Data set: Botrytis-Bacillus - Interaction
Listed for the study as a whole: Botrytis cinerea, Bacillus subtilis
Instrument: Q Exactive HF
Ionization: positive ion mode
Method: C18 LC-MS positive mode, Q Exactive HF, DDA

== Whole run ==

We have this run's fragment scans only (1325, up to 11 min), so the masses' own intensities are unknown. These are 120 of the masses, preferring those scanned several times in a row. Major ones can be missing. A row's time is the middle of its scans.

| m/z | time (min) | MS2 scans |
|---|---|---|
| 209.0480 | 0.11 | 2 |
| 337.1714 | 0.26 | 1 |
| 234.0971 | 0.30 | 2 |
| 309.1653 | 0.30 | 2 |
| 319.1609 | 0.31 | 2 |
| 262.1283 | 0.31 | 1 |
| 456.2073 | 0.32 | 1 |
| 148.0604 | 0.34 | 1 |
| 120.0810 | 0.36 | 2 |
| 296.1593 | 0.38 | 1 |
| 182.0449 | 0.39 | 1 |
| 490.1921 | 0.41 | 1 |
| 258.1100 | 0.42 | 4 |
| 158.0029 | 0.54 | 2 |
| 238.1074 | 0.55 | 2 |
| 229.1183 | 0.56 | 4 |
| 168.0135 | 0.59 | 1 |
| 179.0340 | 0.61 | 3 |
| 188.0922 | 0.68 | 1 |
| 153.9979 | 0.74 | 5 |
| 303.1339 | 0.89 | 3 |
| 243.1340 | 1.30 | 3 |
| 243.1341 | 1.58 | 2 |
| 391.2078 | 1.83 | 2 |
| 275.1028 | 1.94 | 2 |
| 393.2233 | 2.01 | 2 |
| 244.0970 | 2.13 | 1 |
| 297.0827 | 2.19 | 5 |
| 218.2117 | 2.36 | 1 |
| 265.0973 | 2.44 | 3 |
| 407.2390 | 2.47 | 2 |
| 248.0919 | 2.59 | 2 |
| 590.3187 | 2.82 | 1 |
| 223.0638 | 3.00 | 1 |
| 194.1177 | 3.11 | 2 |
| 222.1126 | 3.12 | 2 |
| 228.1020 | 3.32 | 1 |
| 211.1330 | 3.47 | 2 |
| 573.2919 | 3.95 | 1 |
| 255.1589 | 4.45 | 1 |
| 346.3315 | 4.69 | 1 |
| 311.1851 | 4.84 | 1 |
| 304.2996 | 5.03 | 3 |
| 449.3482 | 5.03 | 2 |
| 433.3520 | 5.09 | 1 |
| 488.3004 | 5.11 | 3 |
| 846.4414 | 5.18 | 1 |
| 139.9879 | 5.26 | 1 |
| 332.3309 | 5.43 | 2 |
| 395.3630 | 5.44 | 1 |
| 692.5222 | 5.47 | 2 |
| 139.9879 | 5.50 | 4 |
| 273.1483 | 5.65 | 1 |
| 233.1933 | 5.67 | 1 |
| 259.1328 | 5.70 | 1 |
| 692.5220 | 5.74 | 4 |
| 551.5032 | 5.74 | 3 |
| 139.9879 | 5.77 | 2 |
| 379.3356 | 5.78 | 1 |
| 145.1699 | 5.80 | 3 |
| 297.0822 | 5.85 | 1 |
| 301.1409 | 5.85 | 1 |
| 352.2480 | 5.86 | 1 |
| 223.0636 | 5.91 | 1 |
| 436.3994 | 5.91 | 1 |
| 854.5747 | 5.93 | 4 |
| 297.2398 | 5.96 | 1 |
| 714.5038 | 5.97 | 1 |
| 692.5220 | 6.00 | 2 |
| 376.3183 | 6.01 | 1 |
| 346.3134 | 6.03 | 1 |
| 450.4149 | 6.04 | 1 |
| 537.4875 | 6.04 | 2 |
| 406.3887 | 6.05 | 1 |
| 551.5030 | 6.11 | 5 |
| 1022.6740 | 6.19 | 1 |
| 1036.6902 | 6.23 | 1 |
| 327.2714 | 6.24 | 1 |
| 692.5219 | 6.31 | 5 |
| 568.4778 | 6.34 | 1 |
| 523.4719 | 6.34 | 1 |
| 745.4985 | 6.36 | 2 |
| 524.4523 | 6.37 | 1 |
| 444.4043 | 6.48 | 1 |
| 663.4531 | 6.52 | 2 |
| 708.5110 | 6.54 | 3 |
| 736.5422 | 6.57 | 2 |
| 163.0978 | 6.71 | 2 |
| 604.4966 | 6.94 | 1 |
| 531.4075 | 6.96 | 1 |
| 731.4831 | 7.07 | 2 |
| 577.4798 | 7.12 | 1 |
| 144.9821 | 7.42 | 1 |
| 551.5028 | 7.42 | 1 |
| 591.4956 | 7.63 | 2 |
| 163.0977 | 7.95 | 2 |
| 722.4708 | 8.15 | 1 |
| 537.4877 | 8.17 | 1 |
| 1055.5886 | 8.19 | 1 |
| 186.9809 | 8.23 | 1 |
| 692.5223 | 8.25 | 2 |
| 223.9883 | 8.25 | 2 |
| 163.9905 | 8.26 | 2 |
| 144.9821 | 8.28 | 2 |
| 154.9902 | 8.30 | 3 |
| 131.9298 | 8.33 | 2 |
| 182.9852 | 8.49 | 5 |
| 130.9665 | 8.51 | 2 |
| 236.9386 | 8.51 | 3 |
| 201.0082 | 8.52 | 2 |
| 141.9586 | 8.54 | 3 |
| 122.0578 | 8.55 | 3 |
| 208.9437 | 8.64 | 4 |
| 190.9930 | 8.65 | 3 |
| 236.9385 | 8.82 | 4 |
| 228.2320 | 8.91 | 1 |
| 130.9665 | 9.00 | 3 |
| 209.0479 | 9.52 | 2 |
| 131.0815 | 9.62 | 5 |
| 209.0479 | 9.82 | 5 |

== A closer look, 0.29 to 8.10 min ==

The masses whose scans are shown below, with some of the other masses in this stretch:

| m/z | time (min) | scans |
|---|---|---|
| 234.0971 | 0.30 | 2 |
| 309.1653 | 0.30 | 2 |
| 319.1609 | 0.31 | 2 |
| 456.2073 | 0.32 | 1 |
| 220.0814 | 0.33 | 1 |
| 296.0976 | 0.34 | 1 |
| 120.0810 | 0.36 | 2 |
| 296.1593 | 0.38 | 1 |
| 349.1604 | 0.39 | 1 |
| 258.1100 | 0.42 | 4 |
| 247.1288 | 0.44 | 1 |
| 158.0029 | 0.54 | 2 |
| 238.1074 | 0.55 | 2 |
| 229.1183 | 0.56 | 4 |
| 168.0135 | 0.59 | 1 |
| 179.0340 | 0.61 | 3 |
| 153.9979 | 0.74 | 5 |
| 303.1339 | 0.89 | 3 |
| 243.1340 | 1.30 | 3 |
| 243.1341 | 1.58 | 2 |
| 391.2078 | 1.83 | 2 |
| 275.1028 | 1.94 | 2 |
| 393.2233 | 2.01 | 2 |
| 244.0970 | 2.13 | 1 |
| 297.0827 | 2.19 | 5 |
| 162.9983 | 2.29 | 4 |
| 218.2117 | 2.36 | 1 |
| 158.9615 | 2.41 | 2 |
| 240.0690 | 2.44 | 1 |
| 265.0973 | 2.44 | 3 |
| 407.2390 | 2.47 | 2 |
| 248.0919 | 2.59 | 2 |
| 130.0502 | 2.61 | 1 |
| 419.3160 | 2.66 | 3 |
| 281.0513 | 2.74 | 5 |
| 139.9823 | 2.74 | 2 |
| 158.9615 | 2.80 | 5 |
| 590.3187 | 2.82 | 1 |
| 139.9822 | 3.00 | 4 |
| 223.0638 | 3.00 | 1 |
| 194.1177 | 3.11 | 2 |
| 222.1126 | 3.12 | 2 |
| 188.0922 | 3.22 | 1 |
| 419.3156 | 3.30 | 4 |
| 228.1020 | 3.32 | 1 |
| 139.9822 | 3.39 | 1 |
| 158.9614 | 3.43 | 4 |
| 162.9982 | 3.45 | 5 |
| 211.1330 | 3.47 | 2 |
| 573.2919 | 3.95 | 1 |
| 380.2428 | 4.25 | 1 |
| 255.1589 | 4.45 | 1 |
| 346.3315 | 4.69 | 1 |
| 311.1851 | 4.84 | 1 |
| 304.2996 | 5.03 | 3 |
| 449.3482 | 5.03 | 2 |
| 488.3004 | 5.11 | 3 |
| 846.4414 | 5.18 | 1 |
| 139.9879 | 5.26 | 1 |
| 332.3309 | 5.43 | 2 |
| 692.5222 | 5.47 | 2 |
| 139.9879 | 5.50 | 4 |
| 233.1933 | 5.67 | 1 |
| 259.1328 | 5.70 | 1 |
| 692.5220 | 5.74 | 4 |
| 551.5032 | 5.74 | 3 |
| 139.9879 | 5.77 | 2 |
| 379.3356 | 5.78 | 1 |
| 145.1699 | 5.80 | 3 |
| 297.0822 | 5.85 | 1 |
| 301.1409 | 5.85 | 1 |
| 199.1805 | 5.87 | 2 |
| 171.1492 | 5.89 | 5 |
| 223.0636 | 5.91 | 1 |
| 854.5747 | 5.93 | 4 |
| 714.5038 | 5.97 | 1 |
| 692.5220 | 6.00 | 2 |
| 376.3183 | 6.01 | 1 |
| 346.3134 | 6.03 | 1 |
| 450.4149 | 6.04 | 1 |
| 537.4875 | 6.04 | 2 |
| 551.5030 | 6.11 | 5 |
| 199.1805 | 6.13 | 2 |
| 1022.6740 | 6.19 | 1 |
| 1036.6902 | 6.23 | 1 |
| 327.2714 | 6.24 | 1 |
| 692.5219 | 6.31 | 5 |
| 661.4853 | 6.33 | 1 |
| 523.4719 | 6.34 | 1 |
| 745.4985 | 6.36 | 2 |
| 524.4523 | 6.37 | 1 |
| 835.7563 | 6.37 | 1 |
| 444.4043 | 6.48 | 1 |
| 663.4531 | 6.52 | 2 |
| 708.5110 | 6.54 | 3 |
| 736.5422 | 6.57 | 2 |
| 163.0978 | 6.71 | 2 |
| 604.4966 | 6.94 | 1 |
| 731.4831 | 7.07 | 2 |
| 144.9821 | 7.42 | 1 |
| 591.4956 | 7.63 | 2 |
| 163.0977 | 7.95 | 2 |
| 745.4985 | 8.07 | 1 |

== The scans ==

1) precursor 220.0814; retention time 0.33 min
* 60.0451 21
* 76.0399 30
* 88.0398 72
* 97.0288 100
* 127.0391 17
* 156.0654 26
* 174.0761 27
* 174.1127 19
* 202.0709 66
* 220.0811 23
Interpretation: The ion is C8H14NO6+. Confidence 1.00.
Peaks: m/z 60.0451 C2H6NO+ | m/z 76.0399 C2H6NO2+ | m/z 88.0398 C3H6NO2+ | m/z 97.0288 C5H5O2+ | m/z 127.0391 C6H7O3+ loss of C2H7NO3 | m/z 156.0654 C7H10NO3+ loss of CH2O2 + H2O | m/z 174.0761 C7H12NO4+ loss of CH2O2 | m/z 202.0709 C8H12NO5+ loss of H2O | m/z 220.0811 C8H14NO6+ (precursor)

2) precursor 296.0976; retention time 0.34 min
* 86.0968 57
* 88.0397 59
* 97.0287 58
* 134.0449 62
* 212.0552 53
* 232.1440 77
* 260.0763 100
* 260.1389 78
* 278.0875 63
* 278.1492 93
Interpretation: Likely formula C10H17NO9 ([M+H]+, ion C10H18NO9+). Confidence 0.92.
Peaks: m/z 86.0968 C5H12N+ | m/z 88.0397 C3H6NO2+ | m/z 97.0287 C5H5O2+ | m/z 134.0449 C4H8NO4+ | m/z 212.0552 C9H10NO5+ | m/z 260.0763 C10H14NO7+ loss of 2 H2O | m/z 278.0875 C10H16NO8+ loss of H2O
Ranked candidates for C10H17NO9 [M+H]+: 0.23 O=C(O)CC(NCC(=O)C(O)C(O)C(O)CO)C(=O)O | 0.07 O=C(O)CC(NCC1(O)OC(CO)C(O)C1O)C(=O)O | 0.04 O=CC(NC(CC(=O)O)C(=O)O)C(O)C(O)C(O)CO | 0.66 not listed

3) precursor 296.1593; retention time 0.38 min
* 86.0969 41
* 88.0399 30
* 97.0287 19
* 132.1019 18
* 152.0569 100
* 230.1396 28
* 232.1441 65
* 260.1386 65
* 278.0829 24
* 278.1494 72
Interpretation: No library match. Formula: undetermined. Neutral losses: H2O to 278.1494, 2 H2O to 260.1386, CH2O2 + H2O to 232.1441. Small ions: 132.1019 C6H14NO2+, 97.0287 C5H5O2+, 88.0399 C3H6NO2+, 86.0969 C5H12N+.

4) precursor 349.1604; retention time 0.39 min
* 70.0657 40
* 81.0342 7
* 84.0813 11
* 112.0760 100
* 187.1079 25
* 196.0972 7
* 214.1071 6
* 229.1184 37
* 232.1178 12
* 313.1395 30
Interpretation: Best ion formula, uncertain: C14H25N2O8+. Confidence 0.69.
Peaks: m/z 70.0657 C4H8N+ | m/z 81.0342 C5H5O+ | m/z 84.0813 C5H10N+ | m/z 112.0760 C6H10NO+ | m/z 187.1079 C8H15N2O3+ | m/z 196.0972 C10H14NO3+ | m/z 214.1071 C10H16NO4+ | m/z 229.1184 C10H17N2O4+ | m/z 232.1178 C10H18NO5+ | m/z 313.1395 C14H21N2O6+ loss of 2 H2O
Ranked candidates for C14H24N2O8 [M+H]+: 0.11 CC(NC(=O)C1CCCN1CC1(O)OC(CO)C(O)C1O)C(=O)O (in silico) | 0.89 not listed

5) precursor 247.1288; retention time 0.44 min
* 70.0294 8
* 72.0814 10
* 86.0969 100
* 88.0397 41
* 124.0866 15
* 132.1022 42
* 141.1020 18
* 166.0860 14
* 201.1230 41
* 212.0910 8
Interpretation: Tentatively aspartylleucine, CC(C)CC(NC(=O)C(N)CC(=O)O)C(=O)O or a related isomer (C10H18N2O5, [M+H]+). Confidence 0.64.
Peaks: m/z 70.0294 C3H4NO+ | m/z 72.0814 C4H10N+ | m/z 86.0969 C5H12N+ | m/z 88.0397 C3H6NO2+ | m/z 132.1022 C6H14NO2+ | m/z 141.1020 C7H13N2O+ | m/z 166.0860 C9H12NO2+ | m/z 201.1230 C9H17N2O3+ loss of CH2O2

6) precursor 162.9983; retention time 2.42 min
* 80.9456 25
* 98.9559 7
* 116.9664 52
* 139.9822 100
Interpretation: Likely inorganic or metal-containing ion. Confidence 0.80.

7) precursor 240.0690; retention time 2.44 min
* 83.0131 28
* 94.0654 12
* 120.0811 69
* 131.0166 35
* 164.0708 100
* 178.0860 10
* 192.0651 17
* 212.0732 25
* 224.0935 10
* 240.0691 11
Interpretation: Best ion formula, uncertain: C11H14NO3S+. Confidence 0.58.
Peaks: m/z 83.0131 C4H3O2+ | m/z 94.0654 C6H8N+ | m/z 120.0811 C8H10N+ | m/z 131.0166 C5H7O2S+ | m/z 164.0708 C9H10NO2+ loss of C2H4OS | m/z 178.0860 C10H12NO2+ loss of CH2OS | m/z 192.0651 C10H10NO3+ loss of CH4S | m/z 240.0691 C11H14NO3S+ (precursor)
Ranked candidates for C11H13NO3S [M+H]+: 0.10 CSCCC1C(=O)OCc2ccc(C=O)n21 | 0.90 not listed

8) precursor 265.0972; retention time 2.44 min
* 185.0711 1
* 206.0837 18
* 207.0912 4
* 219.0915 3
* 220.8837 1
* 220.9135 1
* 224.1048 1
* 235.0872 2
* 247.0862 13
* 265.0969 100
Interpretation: [M+H]+ of C16H12N2O2, probably Perlolyrine, OCc1ccc(-c2nccc3c2[nH]c2ccccc23)o1. Confidence 0.73.
Peaks: m/z 185.0711 C11H9N2O+ loss of C5H4O | m/z 206.0837 C14H10N2+• | m/z 207.0912 C14H11N2+ loss of C2H2O2 | m/z 219.0915 C15H11N2+ loss of CH2O2 | m/z 235.0872 C15H11N2O+ loss of CH2O | m/z 247.0862 C16H11N2O+ loss of H2O | m/z 265.0969 C16H13N2O2+ (precursor)
Ranked candidates for C16H12N2O2 [M+H]+: 0.73 Perlolyrine, OCc1ccc(-c2nccc3c2[nH]c2ccccc23)o1 | 0.27 not listed

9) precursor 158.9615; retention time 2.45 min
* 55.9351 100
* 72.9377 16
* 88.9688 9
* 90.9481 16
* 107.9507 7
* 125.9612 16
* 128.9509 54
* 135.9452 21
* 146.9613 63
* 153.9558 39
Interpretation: Likely salt cluster ion. Confidence 0.80.

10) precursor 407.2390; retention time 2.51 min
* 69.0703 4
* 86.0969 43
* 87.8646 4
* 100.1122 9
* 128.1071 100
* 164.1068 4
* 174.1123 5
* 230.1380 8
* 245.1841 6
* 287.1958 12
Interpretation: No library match. Tentative formulas, best first: C18H35N2O8+ 0.23. Small ions: 128.1071 C7H14NO+, 100.1122 C6H14N+, 86.0969 C5H12N+.

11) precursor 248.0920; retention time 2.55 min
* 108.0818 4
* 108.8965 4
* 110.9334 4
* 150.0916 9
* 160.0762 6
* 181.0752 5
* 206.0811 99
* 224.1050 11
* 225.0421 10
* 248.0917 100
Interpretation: Best ion formula, uncertain: C13H14NO4+. Confidence 0.51.
Peaks: m/z 108.0818 C7H10N+ | m/z 150.0916 C9H12NO+ loss of C4H2O3 | m/z 160.0762 C10H10NO+ loss of C3H4O3 | m/z 206.0811 C11H12NO3+ loss of C2H2O | m/z 248.0917 C13H14NO4+ (precursor)

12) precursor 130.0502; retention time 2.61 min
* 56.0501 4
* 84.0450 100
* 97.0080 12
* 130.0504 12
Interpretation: Likely formula C5H7NO3 ([M+H]+, ion C5H8NO3+). Confidence 0.76.
Peaks: m/z 84.0450 C4H6NO+ loss of CH2O2 | m/z 130.0504 C5H8NO3+ (precursor)
Ranked candidates for C5H7NO3 [M+H]+: 0.11 5-hydroxy-2,3-dihydro-1H-pyrrole-2-carboxylic acid, O=C(O)C1CC=C(O)N1 | 0.05 Pyroglutamic acid, O=C1CCC(C(=O)O)N1 | 0.04 4-Oxoproline, O=C1CNC(C(=O)O)C1 | 0.80 not listed

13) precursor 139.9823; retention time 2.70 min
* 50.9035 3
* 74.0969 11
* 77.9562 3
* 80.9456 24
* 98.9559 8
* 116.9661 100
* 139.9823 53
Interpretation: Likely inorganic or metal-containing ion. Confidence 0.80.

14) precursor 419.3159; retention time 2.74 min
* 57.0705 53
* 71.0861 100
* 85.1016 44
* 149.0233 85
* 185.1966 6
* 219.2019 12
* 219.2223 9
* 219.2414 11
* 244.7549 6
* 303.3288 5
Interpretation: Likely formula C26H42O4 ([M+H]+, ion C26H43O4+). Confidence 0.96. Class: Benzene and substituted derivatives.
Peaks: m/z 57.0705 C4H9+ | m/z 71.0861 C5H11+ | m/z 85.1016 C6H13+ | m/z 149.0233 C8H5O3+

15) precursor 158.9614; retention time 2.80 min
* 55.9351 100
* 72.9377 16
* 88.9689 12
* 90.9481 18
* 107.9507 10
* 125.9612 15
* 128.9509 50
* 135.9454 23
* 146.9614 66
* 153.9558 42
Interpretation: Likely salt cluster ion. Confidence 0.80.

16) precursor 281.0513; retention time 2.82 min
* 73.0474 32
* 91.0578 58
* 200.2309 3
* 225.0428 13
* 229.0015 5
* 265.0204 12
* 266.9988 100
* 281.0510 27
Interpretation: Likely siloxane background ion. Confidence 0.95.

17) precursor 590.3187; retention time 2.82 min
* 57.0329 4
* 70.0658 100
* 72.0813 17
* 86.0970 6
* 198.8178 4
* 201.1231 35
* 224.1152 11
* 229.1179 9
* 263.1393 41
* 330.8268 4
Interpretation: Tentatively CC(C)CC(N)C(=O)NC(C(=O)NC(Cc1ccccc1)C(=O)N1CCCC1C(=O)NC(CC(=O)O)C(=O)O)C(C)C or a related isomer (C29H43N5O8, [M+H]+). Confidence 0.51.
Peaks: m/z 70.0658 C4H8N+ | m/z 72.0813 C4H10N+ | m/z 86.0970 C5H12N+ | m/z 201.1231 C9H17N2O3+ | m/z 224.1152 C9H14N5O2+ | m/z 229.1179 C10H17N2O4+ | m/z 263.1393 C14H19N2O3+

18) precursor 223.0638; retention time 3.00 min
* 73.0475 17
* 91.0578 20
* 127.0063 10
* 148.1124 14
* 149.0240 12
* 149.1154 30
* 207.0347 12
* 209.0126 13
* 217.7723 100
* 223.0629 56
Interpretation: Likely siloxane background ion. This scan alone may not settle the call. Confidence 0.93.

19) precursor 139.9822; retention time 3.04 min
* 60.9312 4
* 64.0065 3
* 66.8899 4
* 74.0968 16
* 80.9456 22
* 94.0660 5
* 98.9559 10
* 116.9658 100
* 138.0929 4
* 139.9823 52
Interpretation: Likely inorganic or metal-containing ion. Confidence 0.80.

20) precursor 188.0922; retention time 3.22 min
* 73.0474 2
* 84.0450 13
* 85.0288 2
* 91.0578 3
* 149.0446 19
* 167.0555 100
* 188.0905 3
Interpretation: Likely siloxane background ion. Confidence 0.95.

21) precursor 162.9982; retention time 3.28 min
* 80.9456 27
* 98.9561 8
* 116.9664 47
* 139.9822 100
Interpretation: Likely inorganic or metal-containing ion. Confidence 0.80.

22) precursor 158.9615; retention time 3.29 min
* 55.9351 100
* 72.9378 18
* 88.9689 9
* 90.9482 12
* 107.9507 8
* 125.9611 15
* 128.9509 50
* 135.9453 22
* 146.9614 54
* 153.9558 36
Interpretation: Likely salt cluster ion. Confidence 0.80.

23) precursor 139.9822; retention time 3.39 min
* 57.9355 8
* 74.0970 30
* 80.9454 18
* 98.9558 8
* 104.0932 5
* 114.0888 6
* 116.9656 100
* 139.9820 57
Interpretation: Likely inorganic or metal-containing ion. Confidence 0.80.

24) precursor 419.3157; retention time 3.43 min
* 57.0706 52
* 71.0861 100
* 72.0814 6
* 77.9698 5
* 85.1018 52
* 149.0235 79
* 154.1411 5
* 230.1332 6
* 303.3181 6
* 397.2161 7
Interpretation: Likely formula C26H42O4 ([M+H]+, ion C26H43O4+). Confidence 0.97.
Peaks: m/z 57.0706 C4H9+ | m/z 71.0861 C5H11+ | m/z 85.1018 C6H13+ | m/z 149.0235 C8H5O3+

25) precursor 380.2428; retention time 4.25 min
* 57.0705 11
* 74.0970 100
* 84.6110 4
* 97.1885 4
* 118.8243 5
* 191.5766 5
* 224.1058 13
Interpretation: Likely formula C21H33NO5 ([M+H]+, ion C21H34NO5+). Confidence 0.77.
Peaks: m/z 57.0705 C4H9+ | m/z 74.0970 C4H12N+

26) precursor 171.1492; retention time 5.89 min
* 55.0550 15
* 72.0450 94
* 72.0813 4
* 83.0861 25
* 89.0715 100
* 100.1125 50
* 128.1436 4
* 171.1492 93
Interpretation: Likely formula C9H18N2O ([M+H]+, ion C9H19N2O+). Confidence 0.92.
Peaks: m/z 55.0550 C4H7+ | m/z 72.0450 C3H6NO+ loss of C6H13N | m/z 83.0861 C6H11+ loss of C3H8N2O | m/z 89.0715 C3H9N2O+ loss of C6H10 | m/z 100.1125 C6H14N+ loss of C3H5NO | m/z 171.1492 C9H19N2O+ (precursor)

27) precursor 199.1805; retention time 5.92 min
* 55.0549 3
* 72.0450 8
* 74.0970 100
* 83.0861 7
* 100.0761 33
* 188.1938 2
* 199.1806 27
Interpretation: Likely formula C11H22N2O ([M+H]+, ion C11H23N2O+). Confidence 0.96.
Peaks: m/z 72.0450 C3H6NO+ | m/z 74.0970 C4H12N+ | m/z 83.0861 C6H11+ | m/z 100.0761 C5H10NO+ loss of C6H13N | m/z 199.1806 C11H23N2O+ (precursor)
Ranked candidates for C11H22N2O [M+H]+: 0.20 3-cyclohexyl-1,1-diethylurea, CCN(CC)C(=O)NC1CCCCC1 | 0.80 not listed

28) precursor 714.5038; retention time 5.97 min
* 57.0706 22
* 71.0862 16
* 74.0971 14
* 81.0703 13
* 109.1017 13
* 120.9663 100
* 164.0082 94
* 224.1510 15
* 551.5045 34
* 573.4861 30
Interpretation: The ion is C37H74NNaO8P+. Confidence 0.98. Class: Glycerophospholipids.
Peaks: m/z 57.0706 C4H9+ | m/z 71.0862 C5H11+ | m/z 74.0971 C4H12N+ | m/z 81.0703 C6H9+ | m/z 109.1017 C8H13+ | m/z 164.0082 C2H8NNaO4P+ | m/z 551.5045 C35H67O4+ | m/z 573.4861 C35H66NaO4+

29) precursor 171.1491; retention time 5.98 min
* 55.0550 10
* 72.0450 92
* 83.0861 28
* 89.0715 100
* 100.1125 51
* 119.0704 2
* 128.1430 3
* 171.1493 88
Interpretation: Likely formula C9H18N2O ([M+H]+, ion C9H19N2O+). Confidence 0.93.
Peaks: m/z 55.0550 C4H7+ | m/z 72.0450 C3H6NO+ loss of C6H13N | m/z 83.0861 C6H11+ loss of C3H8N2O | m/z 89.0715 C3H9N2O+ loss of C6H10 | m/z 100.1125 C6H14N+ loss of C3H5NO | m/z 171.1493 C9H19N2O+ (precursor)

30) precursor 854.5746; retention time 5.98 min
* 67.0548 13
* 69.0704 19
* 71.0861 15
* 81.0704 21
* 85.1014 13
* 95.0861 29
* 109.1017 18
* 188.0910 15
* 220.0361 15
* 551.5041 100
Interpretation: The ion is C43H85NO13P+. Confidence 0.92.
Peaks: m/z 67.0548 C5H7+ | m/z 69.0704 C5H9+ | m/z 71.0861 C5H11+ | m/z 81.0704 C6H9+ | m/z 85.1014 C6H13+ | m/z 95.0861 C7H11+ | m/z 109.1017 C8H13+ | m/z 220.0361 C11H8O5+• | m/z 551.5041 C35H67O4+

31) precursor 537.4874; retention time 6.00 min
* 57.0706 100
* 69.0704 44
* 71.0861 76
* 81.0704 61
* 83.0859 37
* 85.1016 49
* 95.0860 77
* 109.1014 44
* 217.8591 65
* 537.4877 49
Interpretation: Best ion formula, uncertain: C34H65O4+.
Peaks: m/z 57.0706 C4H9+ | m/z 69.0704 C5H9+ | m/z 71.0861 C5H11+ | m/z 81.0704 C6H9+ | m/z 83.0859 C6H11+ | m/z 85.1016 C6H13+ | m/z 95.0860 C7H11+ | m/z 109.1014 C8H13+ | m/z 537.4877 C34H65O4+ (precursor)

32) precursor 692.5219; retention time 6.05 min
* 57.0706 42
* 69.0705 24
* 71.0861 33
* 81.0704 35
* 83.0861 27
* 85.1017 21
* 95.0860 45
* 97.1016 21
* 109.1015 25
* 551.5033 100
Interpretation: PE 32:0, C37H74NO8P, [M+H]+; phosphatidylethanolamine by its class-specific fragments. Sum composition; the individual chains are not resolved.
Peaks: m/z 57.0706 C4H9+ | m/z 69.0705 C5H9+ | m/z 71.0861 C5H11+ | m/z 81.0704 C6H9+ | m/z 83.0861 C6H11+ | m/z 85.1017 C6H13+ | m/z 95.0860 C7H11+ | m/z 97.1016 C7H13+ | m/z 109.1015 C8H13+ | m/z 551.5033 C35H67O4+

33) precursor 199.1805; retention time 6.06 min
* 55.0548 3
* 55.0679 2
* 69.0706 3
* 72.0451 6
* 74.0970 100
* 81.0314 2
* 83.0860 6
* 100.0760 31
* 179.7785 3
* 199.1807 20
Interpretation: Likely formula C11H22N2O ([M+H]+, ion C11H23N2O+). Confidence 0.96.
Peaks: m/z 72.0451 C3H6NO+ | m/z 74.0970 C4H12N+ | m/z 83.0860 C6H11+ | m/z 100.0760 C5H10NO+ loss of C6H13N | m/z 199.1807 C11H23N2O+ (precursor)
Ranked candidates for C11H22N2O [M+H]+: 0.20 3-cyclohexyl-1,1-diethylurea, CCN(CC)C(=O)NC1CCCCC1 | 0.80 not listed

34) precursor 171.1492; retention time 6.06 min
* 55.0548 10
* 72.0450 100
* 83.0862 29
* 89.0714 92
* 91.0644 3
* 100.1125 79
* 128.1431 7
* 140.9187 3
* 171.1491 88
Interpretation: Likely formula C9H18N2O ([M+H]+, ion C9H19N2O+). Confidence 0.92.
Peaks: m/z 55.0548 C4H7+ | m/z 72.0450 C3H6NO+ loss of C6H13N | m/z 83.0862 C6H11+ loss of C3H8N2O | m/z 89.0714 C3H9N2O+ loss of C6H10 | m/z 100.1125 C6H14N+ loss of C3H5NO | m/z 128.1431 C8H18N+ loss of HNCO | m/z 171.1491 C9H19N2O+ (precursor)

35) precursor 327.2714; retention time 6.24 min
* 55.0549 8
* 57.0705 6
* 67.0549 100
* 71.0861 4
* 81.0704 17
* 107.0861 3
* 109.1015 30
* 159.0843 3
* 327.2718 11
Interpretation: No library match. Formula: undetermined. Small ions: 109.1015 C8H13+, 81.0704 C6H9+.

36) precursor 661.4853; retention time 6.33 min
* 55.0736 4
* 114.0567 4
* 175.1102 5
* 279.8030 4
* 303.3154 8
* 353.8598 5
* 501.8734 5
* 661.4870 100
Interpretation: The ion is C34H70NaO10+. Another ion of the same compound would help confirm this.

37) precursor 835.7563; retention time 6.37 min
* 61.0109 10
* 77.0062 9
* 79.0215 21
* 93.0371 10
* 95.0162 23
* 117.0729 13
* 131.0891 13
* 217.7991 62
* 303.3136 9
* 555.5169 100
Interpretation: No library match. Formula: undetermined.

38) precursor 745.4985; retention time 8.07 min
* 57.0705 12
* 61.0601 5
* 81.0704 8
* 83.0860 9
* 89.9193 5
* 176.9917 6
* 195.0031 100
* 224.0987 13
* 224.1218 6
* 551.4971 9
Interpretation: Best ion formula, uncertain: C38H75NaO10P+.
Peaks: m/z 57.0705 C4H9+ | m/z 81.0704 C6H9+ | m/z 83.0860 C6H11+ | m/z 176.9917 C3H7NaO5P+ | m/z 195.0031 C3H9NaO6P+

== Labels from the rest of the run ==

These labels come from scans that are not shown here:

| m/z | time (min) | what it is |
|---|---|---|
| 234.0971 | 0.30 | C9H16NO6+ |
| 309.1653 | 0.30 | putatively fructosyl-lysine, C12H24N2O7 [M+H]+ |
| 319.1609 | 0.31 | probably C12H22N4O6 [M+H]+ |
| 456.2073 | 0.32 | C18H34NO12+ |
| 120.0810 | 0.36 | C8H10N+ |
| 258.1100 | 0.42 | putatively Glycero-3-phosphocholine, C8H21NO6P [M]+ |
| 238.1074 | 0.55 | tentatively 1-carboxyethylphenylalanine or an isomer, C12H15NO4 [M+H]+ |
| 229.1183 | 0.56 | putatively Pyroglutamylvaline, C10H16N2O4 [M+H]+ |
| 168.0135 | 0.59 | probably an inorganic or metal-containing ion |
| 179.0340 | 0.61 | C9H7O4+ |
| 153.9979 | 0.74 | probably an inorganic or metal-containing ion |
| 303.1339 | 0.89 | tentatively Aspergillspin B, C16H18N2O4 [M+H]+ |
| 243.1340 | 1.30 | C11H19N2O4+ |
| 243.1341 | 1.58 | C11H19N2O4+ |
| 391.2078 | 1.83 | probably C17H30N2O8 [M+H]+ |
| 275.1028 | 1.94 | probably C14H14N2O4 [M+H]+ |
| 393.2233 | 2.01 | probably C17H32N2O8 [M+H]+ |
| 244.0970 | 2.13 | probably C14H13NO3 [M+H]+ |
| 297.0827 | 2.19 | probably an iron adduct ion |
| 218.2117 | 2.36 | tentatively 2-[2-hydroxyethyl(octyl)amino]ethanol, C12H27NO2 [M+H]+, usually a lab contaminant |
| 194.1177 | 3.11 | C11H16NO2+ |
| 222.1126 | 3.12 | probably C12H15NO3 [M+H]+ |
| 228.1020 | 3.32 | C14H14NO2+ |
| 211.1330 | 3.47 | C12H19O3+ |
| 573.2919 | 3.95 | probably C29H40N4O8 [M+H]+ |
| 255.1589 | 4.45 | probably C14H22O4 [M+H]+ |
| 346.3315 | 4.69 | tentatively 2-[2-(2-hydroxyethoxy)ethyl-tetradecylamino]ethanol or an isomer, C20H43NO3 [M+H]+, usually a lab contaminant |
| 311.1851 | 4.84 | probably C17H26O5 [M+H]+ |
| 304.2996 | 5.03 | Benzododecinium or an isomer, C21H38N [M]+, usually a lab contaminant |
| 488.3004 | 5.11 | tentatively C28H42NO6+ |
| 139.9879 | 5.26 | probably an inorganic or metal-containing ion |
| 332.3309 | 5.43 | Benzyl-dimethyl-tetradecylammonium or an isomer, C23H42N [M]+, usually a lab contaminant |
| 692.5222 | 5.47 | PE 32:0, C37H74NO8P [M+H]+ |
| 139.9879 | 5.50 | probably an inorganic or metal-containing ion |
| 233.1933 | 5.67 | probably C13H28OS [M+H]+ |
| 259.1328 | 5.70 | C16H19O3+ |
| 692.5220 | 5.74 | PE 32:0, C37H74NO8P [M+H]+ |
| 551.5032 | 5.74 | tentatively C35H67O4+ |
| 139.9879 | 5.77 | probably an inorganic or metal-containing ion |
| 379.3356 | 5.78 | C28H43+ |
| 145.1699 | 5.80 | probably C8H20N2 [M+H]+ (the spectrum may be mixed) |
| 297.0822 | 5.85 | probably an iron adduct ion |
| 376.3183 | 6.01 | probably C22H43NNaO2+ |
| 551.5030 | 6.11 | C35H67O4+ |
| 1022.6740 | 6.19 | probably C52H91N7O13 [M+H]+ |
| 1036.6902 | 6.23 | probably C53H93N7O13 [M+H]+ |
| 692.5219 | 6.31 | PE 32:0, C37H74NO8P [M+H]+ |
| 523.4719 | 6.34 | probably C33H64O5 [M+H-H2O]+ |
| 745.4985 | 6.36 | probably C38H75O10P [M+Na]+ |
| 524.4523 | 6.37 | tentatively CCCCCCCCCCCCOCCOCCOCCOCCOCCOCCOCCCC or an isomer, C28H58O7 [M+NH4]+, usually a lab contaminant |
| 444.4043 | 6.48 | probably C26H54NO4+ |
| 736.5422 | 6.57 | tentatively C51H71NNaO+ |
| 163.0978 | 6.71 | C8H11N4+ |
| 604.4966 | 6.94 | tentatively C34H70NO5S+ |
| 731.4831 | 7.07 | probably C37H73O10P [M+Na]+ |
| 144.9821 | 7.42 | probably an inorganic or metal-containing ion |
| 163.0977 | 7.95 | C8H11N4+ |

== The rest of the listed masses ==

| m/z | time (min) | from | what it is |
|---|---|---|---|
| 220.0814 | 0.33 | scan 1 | C8H14NO6+ |
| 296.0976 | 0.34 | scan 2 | probably C10H17NO9 [M+H]+ |
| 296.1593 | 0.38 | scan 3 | unknown |
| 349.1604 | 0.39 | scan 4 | tentatively C14H25N2O8+ |
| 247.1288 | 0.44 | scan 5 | tentatively aspartylleucine or an isomer, C10H18N2O5 [M+H]+ |
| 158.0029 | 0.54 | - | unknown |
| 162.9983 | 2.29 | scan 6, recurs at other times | probably an inorganic or metal-containing ion (perhaps background, or a peak's tail) |
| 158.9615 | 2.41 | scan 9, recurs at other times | probably a salt cluster ion (perhaps background, or a peak's tail) |
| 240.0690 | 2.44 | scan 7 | tentatively C11H14NO3S+ |
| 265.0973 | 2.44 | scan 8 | likely Perlolyrine, C16H12N2O2 [M+H]+ |
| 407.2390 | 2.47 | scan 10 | unknown |
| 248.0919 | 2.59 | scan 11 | tentatively C13H14NO4+ |
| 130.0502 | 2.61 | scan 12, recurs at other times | probably C5H7NO3 [M+H]+ (perhaps background, or a peak's tail) |
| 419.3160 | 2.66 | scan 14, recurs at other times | probably C26H42O4 [M+H]+ (perhaps background, or a peak's tail) |
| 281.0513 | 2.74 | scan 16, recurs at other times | probably a siloxane background ion (perhaps background, or a peak's tail) |
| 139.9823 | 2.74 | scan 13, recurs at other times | probably an inorganic or metal-containing ion (perhaps background, or a peak's tail) |
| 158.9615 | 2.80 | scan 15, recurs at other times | probably a salt cluster ion (perhaps background, or a peak's tail) |
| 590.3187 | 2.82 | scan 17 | tentatively CC(C)CC(N)C(=O)NC(C(=O)NC(Cc1ccccc1)C(=O)N1CCCC1C(=O)NC(CC(=O)O)C(=O)O)C(C)C or an isomer, C29H43N5O8 [M+H]+ |
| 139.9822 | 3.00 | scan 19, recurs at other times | probably an inorganic or metal-containing ion (perhaps background, or a peak's tail) |
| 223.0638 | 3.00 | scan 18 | probably a siloxane background ion |
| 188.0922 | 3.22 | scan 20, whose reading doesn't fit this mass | unknown |
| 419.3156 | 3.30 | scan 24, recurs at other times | probably C26H42O4 [M+H]+ (perhaps background, or a peak's tail) |
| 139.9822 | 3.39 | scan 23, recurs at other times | probably an inorganic or metal-containing ion (perhaps background, or a peak's tail) |
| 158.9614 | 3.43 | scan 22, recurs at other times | probably a salt cluster ion (perhaps background, or a peak's tail) |
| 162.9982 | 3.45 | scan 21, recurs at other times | probably an inorganic or metal-containing ion (perhaps background, or a peak's tail) |
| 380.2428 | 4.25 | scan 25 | probably C21H33NO5 [M+H]+ |
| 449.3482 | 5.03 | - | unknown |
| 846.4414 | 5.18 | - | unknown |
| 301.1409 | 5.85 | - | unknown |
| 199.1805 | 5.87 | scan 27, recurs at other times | probably C11H22N2O [M+H]+ (perhaps background, or a peak's tail) |
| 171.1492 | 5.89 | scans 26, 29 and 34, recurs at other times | probably C9H18N2O [M+H]+ (perhaps background, or a peak's tail) |
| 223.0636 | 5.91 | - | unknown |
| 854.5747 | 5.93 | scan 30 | C43H85NO13P+ |
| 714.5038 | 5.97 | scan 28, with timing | probably [M+Na]+ of the molecule that gives 692.5220 (PE 32:0) |
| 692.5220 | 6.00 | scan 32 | PE 32:0, C37H74NO8P [M+H]+ |
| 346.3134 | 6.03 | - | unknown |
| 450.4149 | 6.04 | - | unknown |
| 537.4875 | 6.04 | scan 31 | tentatively C34H65O4+ |
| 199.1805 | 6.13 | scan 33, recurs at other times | probably C11H22N2O [M+H]+ (perhaps background, or a peak's tail) |
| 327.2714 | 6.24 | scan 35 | unknown |
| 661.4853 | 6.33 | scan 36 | probably C34H70NaO10+ |
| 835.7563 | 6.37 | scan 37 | unknown |
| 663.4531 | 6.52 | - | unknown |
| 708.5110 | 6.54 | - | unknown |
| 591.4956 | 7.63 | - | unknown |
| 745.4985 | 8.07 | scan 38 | tentatively C38H75NaO10P+ |

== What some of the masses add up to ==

- At 6.00 min, 2 masses probably come from one molecule, PE 32:0 (C37H74NO8P): 692.5220 [M+H]+ and 714.5038 [M+Na]+.